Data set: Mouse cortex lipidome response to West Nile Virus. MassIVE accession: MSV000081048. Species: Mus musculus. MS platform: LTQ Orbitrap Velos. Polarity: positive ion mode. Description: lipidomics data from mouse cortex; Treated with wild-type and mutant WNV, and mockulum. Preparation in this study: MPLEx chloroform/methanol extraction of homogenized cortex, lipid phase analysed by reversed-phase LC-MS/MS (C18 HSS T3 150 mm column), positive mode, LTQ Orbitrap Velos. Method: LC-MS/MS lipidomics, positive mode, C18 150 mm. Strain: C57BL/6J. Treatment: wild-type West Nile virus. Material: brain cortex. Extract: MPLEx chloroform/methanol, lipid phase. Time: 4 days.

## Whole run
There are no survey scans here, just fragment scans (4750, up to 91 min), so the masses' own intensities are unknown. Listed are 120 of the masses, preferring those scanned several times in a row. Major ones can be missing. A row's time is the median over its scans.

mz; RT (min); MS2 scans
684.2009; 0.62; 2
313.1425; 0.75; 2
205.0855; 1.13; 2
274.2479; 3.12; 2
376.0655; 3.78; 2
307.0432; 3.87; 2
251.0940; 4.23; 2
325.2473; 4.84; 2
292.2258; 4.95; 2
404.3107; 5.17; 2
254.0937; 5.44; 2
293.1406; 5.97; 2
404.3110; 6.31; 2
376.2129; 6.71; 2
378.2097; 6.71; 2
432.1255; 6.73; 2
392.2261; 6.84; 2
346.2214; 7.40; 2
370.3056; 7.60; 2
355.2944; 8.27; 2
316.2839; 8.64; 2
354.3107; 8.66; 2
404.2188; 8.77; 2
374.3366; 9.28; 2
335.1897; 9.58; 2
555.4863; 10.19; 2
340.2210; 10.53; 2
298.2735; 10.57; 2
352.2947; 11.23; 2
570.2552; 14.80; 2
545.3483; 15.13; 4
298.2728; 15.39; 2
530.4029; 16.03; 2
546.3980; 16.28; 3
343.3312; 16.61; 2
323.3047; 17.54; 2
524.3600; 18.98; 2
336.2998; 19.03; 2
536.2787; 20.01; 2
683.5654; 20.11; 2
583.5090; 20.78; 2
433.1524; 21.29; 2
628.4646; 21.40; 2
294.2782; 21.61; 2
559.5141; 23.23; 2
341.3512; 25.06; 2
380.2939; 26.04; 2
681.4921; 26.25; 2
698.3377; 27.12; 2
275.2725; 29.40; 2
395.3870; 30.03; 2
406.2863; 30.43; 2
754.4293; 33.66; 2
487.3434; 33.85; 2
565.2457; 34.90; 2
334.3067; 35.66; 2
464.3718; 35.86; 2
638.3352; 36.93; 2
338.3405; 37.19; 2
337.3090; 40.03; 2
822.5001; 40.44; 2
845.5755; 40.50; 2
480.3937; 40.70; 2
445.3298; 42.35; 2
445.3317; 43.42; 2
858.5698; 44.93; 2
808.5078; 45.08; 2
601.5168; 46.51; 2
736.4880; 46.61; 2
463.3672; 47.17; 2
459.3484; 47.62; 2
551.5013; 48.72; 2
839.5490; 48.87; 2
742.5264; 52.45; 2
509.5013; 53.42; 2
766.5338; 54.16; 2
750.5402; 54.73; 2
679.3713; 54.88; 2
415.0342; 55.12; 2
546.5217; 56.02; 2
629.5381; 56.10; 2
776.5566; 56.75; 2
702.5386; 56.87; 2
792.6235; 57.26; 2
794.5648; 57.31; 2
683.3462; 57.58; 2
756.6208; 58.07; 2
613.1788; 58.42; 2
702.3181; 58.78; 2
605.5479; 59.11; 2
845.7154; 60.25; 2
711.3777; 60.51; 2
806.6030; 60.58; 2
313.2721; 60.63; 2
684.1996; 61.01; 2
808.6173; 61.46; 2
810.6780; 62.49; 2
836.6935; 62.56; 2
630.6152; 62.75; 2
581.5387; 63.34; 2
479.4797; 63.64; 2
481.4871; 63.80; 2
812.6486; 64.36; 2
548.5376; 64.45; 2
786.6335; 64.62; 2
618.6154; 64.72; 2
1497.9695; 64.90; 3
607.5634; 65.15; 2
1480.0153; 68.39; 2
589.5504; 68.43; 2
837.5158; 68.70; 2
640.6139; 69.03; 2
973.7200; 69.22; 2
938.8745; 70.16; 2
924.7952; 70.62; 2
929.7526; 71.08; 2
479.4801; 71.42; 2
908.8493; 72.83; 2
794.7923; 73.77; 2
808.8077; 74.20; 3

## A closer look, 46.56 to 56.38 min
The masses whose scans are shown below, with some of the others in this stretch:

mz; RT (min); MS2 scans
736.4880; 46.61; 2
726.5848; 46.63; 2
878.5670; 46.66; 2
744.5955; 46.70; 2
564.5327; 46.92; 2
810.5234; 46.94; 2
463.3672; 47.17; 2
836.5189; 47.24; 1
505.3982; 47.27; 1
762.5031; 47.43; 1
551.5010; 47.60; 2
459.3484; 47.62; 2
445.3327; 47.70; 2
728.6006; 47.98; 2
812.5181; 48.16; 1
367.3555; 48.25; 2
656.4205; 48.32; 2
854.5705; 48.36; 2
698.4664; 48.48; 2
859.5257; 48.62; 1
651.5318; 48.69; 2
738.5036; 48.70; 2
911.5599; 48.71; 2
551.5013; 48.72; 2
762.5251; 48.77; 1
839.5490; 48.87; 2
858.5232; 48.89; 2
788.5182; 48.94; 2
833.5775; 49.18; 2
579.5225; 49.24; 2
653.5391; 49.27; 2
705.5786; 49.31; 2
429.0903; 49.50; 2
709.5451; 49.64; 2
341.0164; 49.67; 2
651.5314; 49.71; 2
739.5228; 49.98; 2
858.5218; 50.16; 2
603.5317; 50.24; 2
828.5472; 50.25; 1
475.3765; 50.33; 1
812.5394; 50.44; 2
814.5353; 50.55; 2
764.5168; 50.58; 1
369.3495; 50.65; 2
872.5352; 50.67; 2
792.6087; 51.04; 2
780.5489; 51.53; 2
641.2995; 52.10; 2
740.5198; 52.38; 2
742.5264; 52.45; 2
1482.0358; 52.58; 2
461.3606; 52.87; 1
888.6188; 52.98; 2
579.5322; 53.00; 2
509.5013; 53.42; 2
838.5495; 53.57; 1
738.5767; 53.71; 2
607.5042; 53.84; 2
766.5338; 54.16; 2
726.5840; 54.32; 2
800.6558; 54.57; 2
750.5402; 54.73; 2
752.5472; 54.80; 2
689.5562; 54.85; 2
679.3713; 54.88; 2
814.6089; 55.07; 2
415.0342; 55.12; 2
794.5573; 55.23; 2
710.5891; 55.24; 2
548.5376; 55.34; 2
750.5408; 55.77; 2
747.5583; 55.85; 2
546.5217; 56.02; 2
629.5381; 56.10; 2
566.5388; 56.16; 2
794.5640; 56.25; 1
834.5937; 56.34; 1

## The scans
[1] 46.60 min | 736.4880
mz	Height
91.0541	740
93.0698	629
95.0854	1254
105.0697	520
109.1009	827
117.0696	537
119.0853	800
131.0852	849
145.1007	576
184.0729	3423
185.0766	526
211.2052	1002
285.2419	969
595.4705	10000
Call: The ion is C41H71NO8P+. (p = 1.00). Class: Glycerophospholipids.
Annotated peaks:
595.4705 = C39H63O4+ (loss of C2H8NO4P)
285.2419 = C17H33O3+
211.2052 = C14H27O+
184.0729 = C5H15NO4P+
145.1007 = C11H13+
131.0852 = C10H11+
119.0853 = C9H11+
117.0696 = C9H9+
109.1009 = C8H13+
105.0697 = C8H9+
95.0854 = C7H11+
93.0698 = C7H9+
91.0541 = C7H7+

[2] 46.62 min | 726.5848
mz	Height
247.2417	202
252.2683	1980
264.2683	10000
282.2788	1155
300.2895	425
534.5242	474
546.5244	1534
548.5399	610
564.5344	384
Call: Lipid: HexCer 18:1;O2/18:1 (C42H79NO8, [M+H]+). Double-bond positions are not determined.
Annotated peaks:
548.5399 = C36H70NO2+ (loss of C6H10O6)
546.5244 = C36H68NO2+ (loss of C6H12O6)
534.5242 = C35H68NO2+ (loss of C7H12O6)
300.2895 = C18H38NO2+
282.2788 = C18H36NO+
264.2683 = C18H34N+
252.2683 = C17H34N+

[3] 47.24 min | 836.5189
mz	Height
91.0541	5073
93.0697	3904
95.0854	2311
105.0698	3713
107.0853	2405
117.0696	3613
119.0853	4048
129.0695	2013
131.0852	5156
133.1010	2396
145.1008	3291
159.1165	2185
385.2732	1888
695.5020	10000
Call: Lipid: PE 44:12 (C49H74NO8P, [M+H]+). Only the total of carbons and double bonds is known.
Annotated peaks:
695.5020 = C47H67O4+ (loss of C2H8NO4P)
385.2732 = C25H37O3+
159.1165 = C12H15+
145.1008 = C11H13+
133.1010 = C10H13+
131.0852 = C10H11+
129.0695 = C10H9+
119.0853 = C9H11+
117.0696 = C9H9+
107.0853 = C8H11+
105.0698 = C8H9+
95.0854 = C7H11+
93.0697 = C7H9+
91.0541 = C7H7+

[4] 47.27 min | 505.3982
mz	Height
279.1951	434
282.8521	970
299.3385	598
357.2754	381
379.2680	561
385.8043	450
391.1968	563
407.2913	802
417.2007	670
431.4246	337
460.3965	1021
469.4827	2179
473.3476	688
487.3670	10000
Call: Ranked ion formulas (unconfirmed): C30H53N2O4+, score 0.18. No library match.

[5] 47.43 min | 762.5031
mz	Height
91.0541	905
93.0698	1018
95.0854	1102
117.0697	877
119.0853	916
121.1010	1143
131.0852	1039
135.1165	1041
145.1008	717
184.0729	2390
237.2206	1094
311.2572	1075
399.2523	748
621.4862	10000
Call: The ion is C43H73NO8P+. (p = 1.00). Class: Glycerophospholipids.
Annotated peaks:
621.4862 = C41H65O4+ (loss of C2H8NO4P)
399.2523 = C25H35O4+
311.2572 = C19H35O3+
237.2206 = C16H29O+
184.0729 = C5H15NO4P+
145.1008 = C11H13+
135.1165 = C10H15+
131.0852 = C10H11+
121.1010 = C9H13+
119.0853 = C9H11+
117.0697 = C9H9+
95.0854 = C7H11+
93.0698 = C7H9+
91.0541 = C7H7+

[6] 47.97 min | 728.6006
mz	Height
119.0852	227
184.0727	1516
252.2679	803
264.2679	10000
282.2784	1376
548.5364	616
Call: Fragments are those of a hexosylceramide. Mass fits HexCer 18:1;O2/18:0, C42H81NO8, as [M+H]+. Double-bond positions are not determined.
Annotated peaks:
282.2784 = C18H36NO+
264.2679 = C18H34N+
252.2679 = C17H34N+

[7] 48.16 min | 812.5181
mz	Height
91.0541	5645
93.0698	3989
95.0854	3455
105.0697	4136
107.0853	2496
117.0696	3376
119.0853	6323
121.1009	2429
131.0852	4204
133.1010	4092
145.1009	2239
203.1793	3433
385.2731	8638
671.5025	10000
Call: The ion is C47H75NO8P+. (p = 1.00). Class: Glycerophospholipids.
Annotated peaks:
671.5025 = C45H67O4+ (loss of C2H8NO4P)
385.2731 = C25H37O3+
203.1793 = C15H23+
145.1009 = C11H13+
133.1010 = C10H13+
131.0852 = C10H11+
121.1009 = C9H13+
119.0853 = C9H11+
117.0696 = C9H9+
107.0853 = C8H11+
105.0697 = C8H9+
95.0854 = C7H11+
93.0698 = C7H9+
91.0541 = C7H7+

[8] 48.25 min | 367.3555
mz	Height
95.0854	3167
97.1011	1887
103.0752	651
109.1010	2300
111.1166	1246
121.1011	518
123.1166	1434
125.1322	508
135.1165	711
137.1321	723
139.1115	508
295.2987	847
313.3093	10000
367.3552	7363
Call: The ion is C24H47O2+. (p = 0.92). Class: Fatty Acyls.
Annotated peaks:
367.3552 = C24H47O2+ (precursor)
313.3093 = C20H41O2+ (loss of C4H6)
295.2987 = C20H39O+ (loss of C4H8O)
139.1115 = C9H15O+
137.1321 = C10H17+
135.1165 = C10H15+
125.1322 = C9H17+
123.1166 = C9H15+
121.1011 = C9H13+
111.1166 = C8H15+
109.1010 = C8H13+
103.0752 = C5H11O2+
97.1011 = C7H13+
95.0854 = C7H11+

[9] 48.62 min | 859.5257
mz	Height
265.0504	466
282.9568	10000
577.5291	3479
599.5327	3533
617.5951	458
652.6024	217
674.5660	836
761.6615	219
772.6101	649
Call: Tentative composition C46H78NNaO10P+. What was isolated is the M+1 isotope of that ion.

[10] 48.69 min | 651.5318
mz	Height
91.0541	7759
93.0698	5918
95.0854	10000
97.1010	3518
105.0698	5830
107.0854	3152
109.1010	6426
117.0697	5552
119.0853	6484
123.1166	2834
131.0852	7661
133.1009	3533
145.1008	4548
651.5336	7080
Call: The ion is C43H71O4+. (p = 0.97). Class: Glycerolipids.
Annotated peaks:
651.5336 = C43H71O4+ (precursor)
145.1008 = C11H13+
133.1009 = C10H13+
131.0852 = C10H11+
123.1166 = C9H15+
119.0853 = C9H11+
117.0697 = C9H9+
109.1010 = C8H13+
107.0854 = C8H11+
105.0698 = C8H9+
97.1010 = C7H13+
95.0854 = C7H11+
93.0698 = C7H9+
91.0541 = C7H7+

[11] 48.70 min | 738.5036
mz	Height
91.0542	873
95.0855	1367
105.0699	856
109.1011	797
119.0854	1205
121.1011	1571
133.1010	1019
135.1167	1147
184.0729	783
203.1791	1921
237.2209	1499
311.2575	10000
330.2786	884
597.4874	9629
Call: The ion is C41H73NO8P+. (p = 1.00). Class: Glycerophospholipids.
Annotated peaks:
597.4874 = C39H65O4+ (loss of C2H8NO4P)
330.2786 = C22H36NO+
311.2575 = C19H35O3+
237.2209 = C16H29O+
203.1791 = C15H23+
184.0729 = C5H15NO4P+
135.1167 = C10H15+
133.1010 = C10H13+
121.1011 = C9H13+
119.0854 = C9H11+
109.1011 = C8H13+
105.0699 = C8H9+
95.0855 = C7H11+
91.0542 = C7H7+

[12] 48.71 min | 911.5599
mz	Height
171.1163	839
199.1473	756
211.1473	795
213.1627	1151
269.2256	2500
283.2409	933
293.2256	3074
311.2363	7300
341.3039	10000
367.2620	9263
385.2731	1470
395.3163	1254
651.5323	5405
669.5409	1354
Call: C49H84O13P+; most likely C49H83O13P as [M+H]+. No structure assigned. (p = 0.93). Class: Glycerophospholipids.
Annotated peaks:
395.3163 = C24H43O4+
385.2731 = C25H37O3+
341.3039 = C21H41O3+
311.2363 = C22H31O+
293.2256 = C22H29+
283.2409 = C21H31+
269.2256 = C20H29+
213.1627 = C16H21+
211.1473 = C16H19+
199.1473 = C15H19+
171.1163 = C13H15+

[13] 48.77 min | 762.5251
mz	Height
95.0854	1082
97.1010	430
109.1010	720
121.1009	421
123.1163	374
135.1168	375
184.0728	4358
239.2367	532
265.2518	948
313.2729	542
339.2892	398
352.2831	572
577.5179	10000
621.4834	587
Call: phosphatidylserine; PS 34:1; C40H76NO10P; [M+H]+.
Annotated peaks:
621.4834 = C34H70O7P+ (loss of C6H7NO3)
577.5179 = C37H69O4+ (loss of C3H8NO6P)
352.2831 = C21H38NO3+
313.2729 = C19H37O3+
265.2518 = C18H33O+
239.2367 = C16H31O+
121.1009 = C9H13+
109.1010 = C8H13+
97.1010 = C7H13+
95.0854 = C7H11+

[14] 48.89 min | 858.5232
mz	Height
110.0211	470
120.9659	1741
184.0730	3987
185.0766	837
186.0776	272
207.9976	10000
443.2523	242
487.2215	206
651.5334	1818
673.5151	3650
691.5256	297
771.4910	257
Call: C46H78NNaO10P+; most likely C46H78NO10P as [M+Na]+. No structure assigned. (p = 0.98). Class: Glycerophospholipids.
Annotated peaks:
207.9976 = C3H8NNaO6P+
110.0211 = C3H5NNaO2+

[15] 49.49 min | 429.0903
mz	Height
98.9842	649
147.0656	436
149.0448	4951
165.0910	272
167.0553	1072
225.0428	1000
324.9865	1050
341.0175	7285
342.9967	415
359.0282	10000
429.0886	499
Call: Reads as siloxane background ion. (p = 0.95)

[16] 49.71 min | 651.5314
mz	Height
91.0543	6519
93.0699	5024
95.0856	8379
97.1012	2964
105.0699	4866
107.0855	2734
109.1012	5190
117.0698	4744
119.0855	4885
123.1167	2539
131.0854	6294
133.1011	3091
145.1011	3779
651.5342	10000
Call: C43H71O4+; most likely C43H72O5 as [M+H-H2O]+. No structure assigned. (p = 0.95). Class: Glycerolipids.
Annotated peaks:
651.5342 = C43H71O4+ (precursor)
145.1011 = C11H13+
133.1011 = C10H13+
131.0854 = C10H11+
123.1167 = C9H15+
119.0855 = C9H11+
117.0698 = C9H9+
109.1012 = C8H13+
107.0855 = C8H11+
105.0699 = C8H9+
97.1012 = C7H13+
95.0856 = C7H11+
93.0699 = C7H9+
91.0543 = C7H7+

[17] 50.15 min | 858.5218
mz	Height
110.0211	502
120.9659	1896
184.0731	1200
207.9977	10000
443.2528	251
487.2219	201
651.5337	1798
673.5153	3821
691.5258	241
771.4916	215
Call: C46H78NNaO10P+; most likely C46H78NO10P as [M+Na]+. No structure assigned. (p = 0.98). Class: Glycerophospholipids.
Annotated peaks:
207.9977 = C3H8NNaO6P+
110.0211 = C3H5NNaO2+

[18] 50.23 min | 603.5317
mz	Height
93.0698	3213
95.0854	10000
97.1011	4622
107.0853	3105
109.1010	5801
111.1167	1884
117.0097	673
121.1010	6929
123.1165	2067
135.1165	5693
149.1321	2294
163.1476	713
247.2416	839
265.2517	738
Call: C39H71O4+; most likely C39H72O5 as [M+H-H2O]+. No structure assigned. (p = 0.96). Class: Glycerolipids.
Annotated peaks:
265.2517 = C18H33O+
247.2416 = C18H31+
163.1476 = C12H19+
149.1321 = C11H17+
135.1165 = C10H15+
123.1165 = C9H15+
121.1010 = C9H13+
111.1167 = C8H15+
109.1010 = C8H13+
107.0853 = C8H11+
97.1011 = C7H13+
95.0854 = C7H11+
93.0698 = C7H9+

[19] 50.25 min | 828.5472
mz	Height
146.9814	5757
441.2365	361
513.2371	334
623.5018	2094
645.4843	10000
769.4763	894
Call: C46H80NNaO8P+; most likely C46H80NO8P as [M+Na]+. No structure assigned. (p = 0.98). Class: Glycerophospholipids.
Annotated peaks:
769.4763 = C43H71NaO8P+ (loss of C3H9N)
146.9814 = C2H5NaO4P+

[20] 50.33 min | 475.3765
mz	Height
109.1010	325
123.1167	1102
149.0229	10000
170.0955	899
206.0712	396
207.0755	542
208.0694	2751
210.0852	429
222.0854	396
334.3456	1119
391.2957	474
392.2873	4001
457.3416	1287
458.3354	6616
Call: By mass alone: 170.0955 C12H12N+, 123.1167 C9H15+. Formula: undetermined. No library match.

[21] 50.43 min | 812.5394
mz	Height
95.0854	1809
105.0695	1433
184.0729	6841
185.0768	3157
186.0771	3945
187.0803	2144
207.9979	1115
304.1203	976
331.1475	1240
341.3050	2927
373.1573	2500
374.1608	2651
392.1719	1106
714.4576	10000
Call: C44H79NO10P+; most likely C44H78NO10P as [M+H]+. No structure assigned. (p = 0.95). Class: Glycerophospholipids.
Annotated peaks:
714.4576 = C42H67O7P+•
374.1608 = C20H24NO6+
341.3050 = C21H41O3+
331.1475 = C26H19+
184.0729 = C5H15NO4P+
105.0695 = C8H9+
95.0854 = C7H11+

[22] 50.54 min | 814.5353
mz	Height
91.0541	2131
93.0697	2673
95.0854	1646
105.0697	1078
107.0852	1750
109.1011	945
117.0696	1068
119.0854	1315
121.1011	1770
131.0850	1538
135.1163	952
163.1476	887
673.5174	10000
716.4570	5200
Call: The ion is C47H77NO8P+. (p = 0.99). Class: Glycerophospholipids.
Annotated peaks:
716.4570 = C45H65O5P+•
673.5174 = C45H69O4+ (loss of C2H8NO4P)
163.1476 = C12H19+
135.1163 = C10H15+
131.0850 = C10H11+
121.1011 = C9H13+
119.0854 = C9H11+
117.0696 = C9H9+
109.1011 = C8H13+
107.0852 = C8H11+
105.0697 = C8H9+
95.0854 = C7H11+
93.0697 = C7H9+
91.0541 = C7H7+

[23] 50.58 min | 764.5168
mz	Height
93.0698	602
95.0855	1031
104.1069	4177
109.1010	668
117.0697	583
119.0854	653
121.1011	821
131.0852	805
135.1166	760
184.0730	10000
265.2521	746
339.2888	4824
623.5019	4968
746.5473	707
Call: The ion is C43H75NO8P+. (p = 0.98). Class: Glycerophospholipids.
Annotated peaks:
623.5019 = C41H67O4+ (loss of C2H8NO4P)
339.2888 = C21H39O3+
265.2521 = C18H33O+
184.0730 = C5H15NO4P+
135.1166 = C10H15+
131.0852 = C10H11+
121.1011 = C9H13+
119.0854 = C9H11+
117.0697 = C9H9+
109.1010 = C8H13+
104.1069 = C5H14NO+
95.0855 = C7H11+
93.0698 = C7H9+

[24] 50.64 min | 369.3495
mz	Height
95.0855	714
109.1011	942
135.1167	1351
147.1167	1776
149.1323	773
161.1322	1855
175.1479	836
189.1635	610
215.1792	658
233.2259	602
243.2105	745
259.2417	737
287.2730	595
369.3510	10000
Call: The ion is C27H45+. (p = 1.00). Class: Steroids and steroid derivatives.
Annotated peaks:
369.3510 = C27H45+ (precursor)
287.2730 = C21H35+ (loss of C6H10)
259.2417 = C19H31+ (loss of C8H14)
243.2105 = C18H27+ (loss of C9H18)
233.2259 = C17H29+ (loss of C10H16)
215.1792 = C16H23+ (loss of C11H22)
189.1635 = C14H21+ (loss of C13H24)
175.1479 = C13H19+ (loss of C14H26)
161.1322 = C12H17+
149.1323 = C11H17+
147.1167 = C11H15+
135.1167 = C10H15+
109.1011 = C8H13+
95.0855 = C7H11+

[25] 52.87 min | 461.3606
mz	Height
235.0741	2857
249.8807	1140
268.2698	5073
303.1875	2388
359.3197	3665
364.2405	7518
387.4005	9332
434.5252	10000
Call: Tentative composition C29H49O4+. A better scan would help confirm this.

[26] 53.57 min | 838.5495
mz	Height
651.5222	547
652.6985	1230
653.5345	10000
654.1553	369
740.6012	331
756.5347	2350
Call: Probably PS 40:6, C46H78NO10P, as [M+H]+. What was isolated is the M+2 isotope of that ion. (p = 0.71)

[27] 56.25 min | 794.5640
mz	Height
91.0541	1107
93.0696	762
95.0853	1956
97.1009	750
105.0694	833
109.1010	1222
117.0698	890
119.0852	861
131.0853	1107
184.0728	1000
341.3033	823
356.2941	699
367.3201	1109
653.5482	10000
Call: The ion is C45H81NO8P+.

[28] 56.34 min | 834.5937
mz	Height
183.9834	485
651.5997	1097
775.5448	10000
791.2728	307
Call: Tentatively the lipid PC 38:3 (C46H86NO8P, [M+Na]+). This ion alone may not settle the call. (p = 0.51).
Annotated peaks:
775.5448 = C43H79NNaO7P+•

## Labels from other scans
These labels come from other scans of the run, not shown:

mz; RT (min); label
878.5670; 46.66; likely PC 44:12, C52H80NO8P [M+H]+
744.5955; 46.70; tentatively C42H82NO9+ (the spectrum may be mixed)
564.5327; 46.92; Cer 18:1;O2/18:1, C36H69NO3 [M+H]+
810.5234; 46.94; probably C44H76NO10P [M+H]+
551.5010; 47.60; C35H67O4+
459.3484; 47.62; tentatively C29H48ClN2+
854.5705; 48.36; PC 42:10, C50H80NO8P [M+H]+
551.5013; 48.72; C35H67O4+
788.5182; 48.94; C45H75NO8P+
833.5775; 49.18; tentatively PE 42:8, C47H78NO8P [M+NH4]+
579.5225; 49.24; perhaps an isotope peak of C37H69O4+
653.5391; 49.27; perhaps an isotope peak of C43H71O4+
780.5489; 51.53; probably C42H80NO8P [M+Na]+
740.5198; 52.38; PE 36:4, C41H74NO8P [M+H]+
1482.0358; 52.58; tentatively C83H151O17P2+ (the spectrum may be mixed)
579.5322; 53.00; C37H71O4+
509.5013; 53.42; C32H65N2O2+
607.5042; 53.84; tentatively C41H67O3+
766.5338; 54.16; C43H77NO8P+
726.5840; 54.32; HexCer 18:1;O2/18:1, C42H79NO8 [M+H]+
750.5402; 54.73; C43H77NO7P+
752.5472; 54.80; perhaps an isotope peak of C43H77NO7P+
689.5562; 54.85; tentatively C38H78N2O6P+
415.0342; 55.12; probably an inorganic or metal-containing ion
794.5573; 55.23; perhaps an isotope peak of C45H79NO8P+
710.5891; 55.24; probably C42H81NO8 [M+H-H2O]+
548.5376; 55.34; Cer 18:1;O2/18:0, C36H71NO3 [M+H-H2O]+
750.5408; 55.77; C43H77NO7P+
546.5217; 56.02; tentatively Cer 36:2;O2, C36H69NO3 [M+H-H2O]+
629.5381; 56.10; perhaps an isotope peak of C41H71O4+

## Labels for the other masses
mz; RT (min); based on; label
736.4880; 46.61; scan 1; C41H71NO8P+
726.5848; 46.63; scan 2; HexCer 18:1;O2/18:1, C42H79NO8 [M+H]+
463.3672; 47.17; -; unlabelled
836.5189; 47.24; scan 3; PE 44:12, C49H74NO8P [M+H]+
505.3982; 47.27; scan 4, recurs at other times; unlabelled (perhaps background, or a peak's tail)
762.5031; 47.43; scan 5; C43H73NO8P+
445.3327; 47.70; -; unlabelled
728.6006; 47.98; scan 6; HexCer 18:1;O2/18:0, C42H81NO8 [M+H]+
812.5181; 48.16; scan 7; C47H75NO8P+
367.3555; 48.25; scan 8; C24H47O2+
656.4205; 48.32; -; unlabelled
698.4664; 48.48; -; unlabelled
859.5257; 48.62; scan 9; perhaps an isotope peak of C46H78NNaO10P+
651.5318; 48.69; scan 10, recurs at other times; C43H71O4+ (perhaps background, or a peak's tail)
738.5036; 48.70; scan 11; C41H73NO8P+
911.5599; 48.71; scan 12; probably C49H83O13P [M+H]+
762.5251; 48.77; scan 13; PS 34:1, C40H76NO10P [M+H]+
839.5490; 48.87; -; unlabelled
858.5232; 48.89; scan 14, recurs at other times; probably C46H78NO10P [M+Na]+ (perhaps background, or a peak's tail)
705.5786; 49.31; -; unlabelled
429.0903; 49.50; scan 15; probably a siloxane background ion
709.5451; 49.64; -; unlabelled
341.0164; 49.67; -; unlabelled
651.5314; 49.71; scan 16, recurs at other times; probably C43H72O5 [M+H-H2O]+ (perhaps background, or a peak's tail)
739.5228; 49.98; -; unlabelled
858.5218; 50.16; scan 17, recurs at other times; probably C46H78NO10P [M+Na]+ (perhaps background, or a peak's tail)
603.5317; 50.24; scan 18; probably C39H72O5 [M+H-H2O]+
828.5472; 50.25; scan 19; probably C46H80NO8P [M+Na]+
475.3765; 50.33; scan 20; unlabelled
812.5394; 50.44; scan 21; probably C44H78NO10P [M+H]+
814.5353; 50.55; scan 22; C47H77NO8P+
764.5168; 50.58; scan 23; C43H75NO8P+
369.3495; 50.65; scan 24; C27H45+
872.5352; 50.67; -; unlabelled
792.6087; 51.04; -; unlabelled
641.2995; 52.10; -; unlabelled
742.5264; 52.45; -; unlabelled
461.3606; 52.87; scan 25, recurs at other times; tentatively C29H49O4+ (perhaps background, or a peak's tail)
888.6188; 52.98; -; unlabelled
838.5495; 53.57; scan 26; perhaps an isotope peak of C46H79NO10P+
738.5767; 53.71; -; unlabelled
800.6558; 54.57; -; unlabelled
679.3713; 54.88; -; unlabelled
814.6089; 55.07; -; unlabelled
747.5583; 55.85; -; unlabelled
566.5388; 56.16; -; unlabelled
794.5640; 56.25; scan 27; probably C45H81NO8P+
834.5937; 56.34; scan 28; tentatively PC 38:3, C46H86NO8P [M+Na]+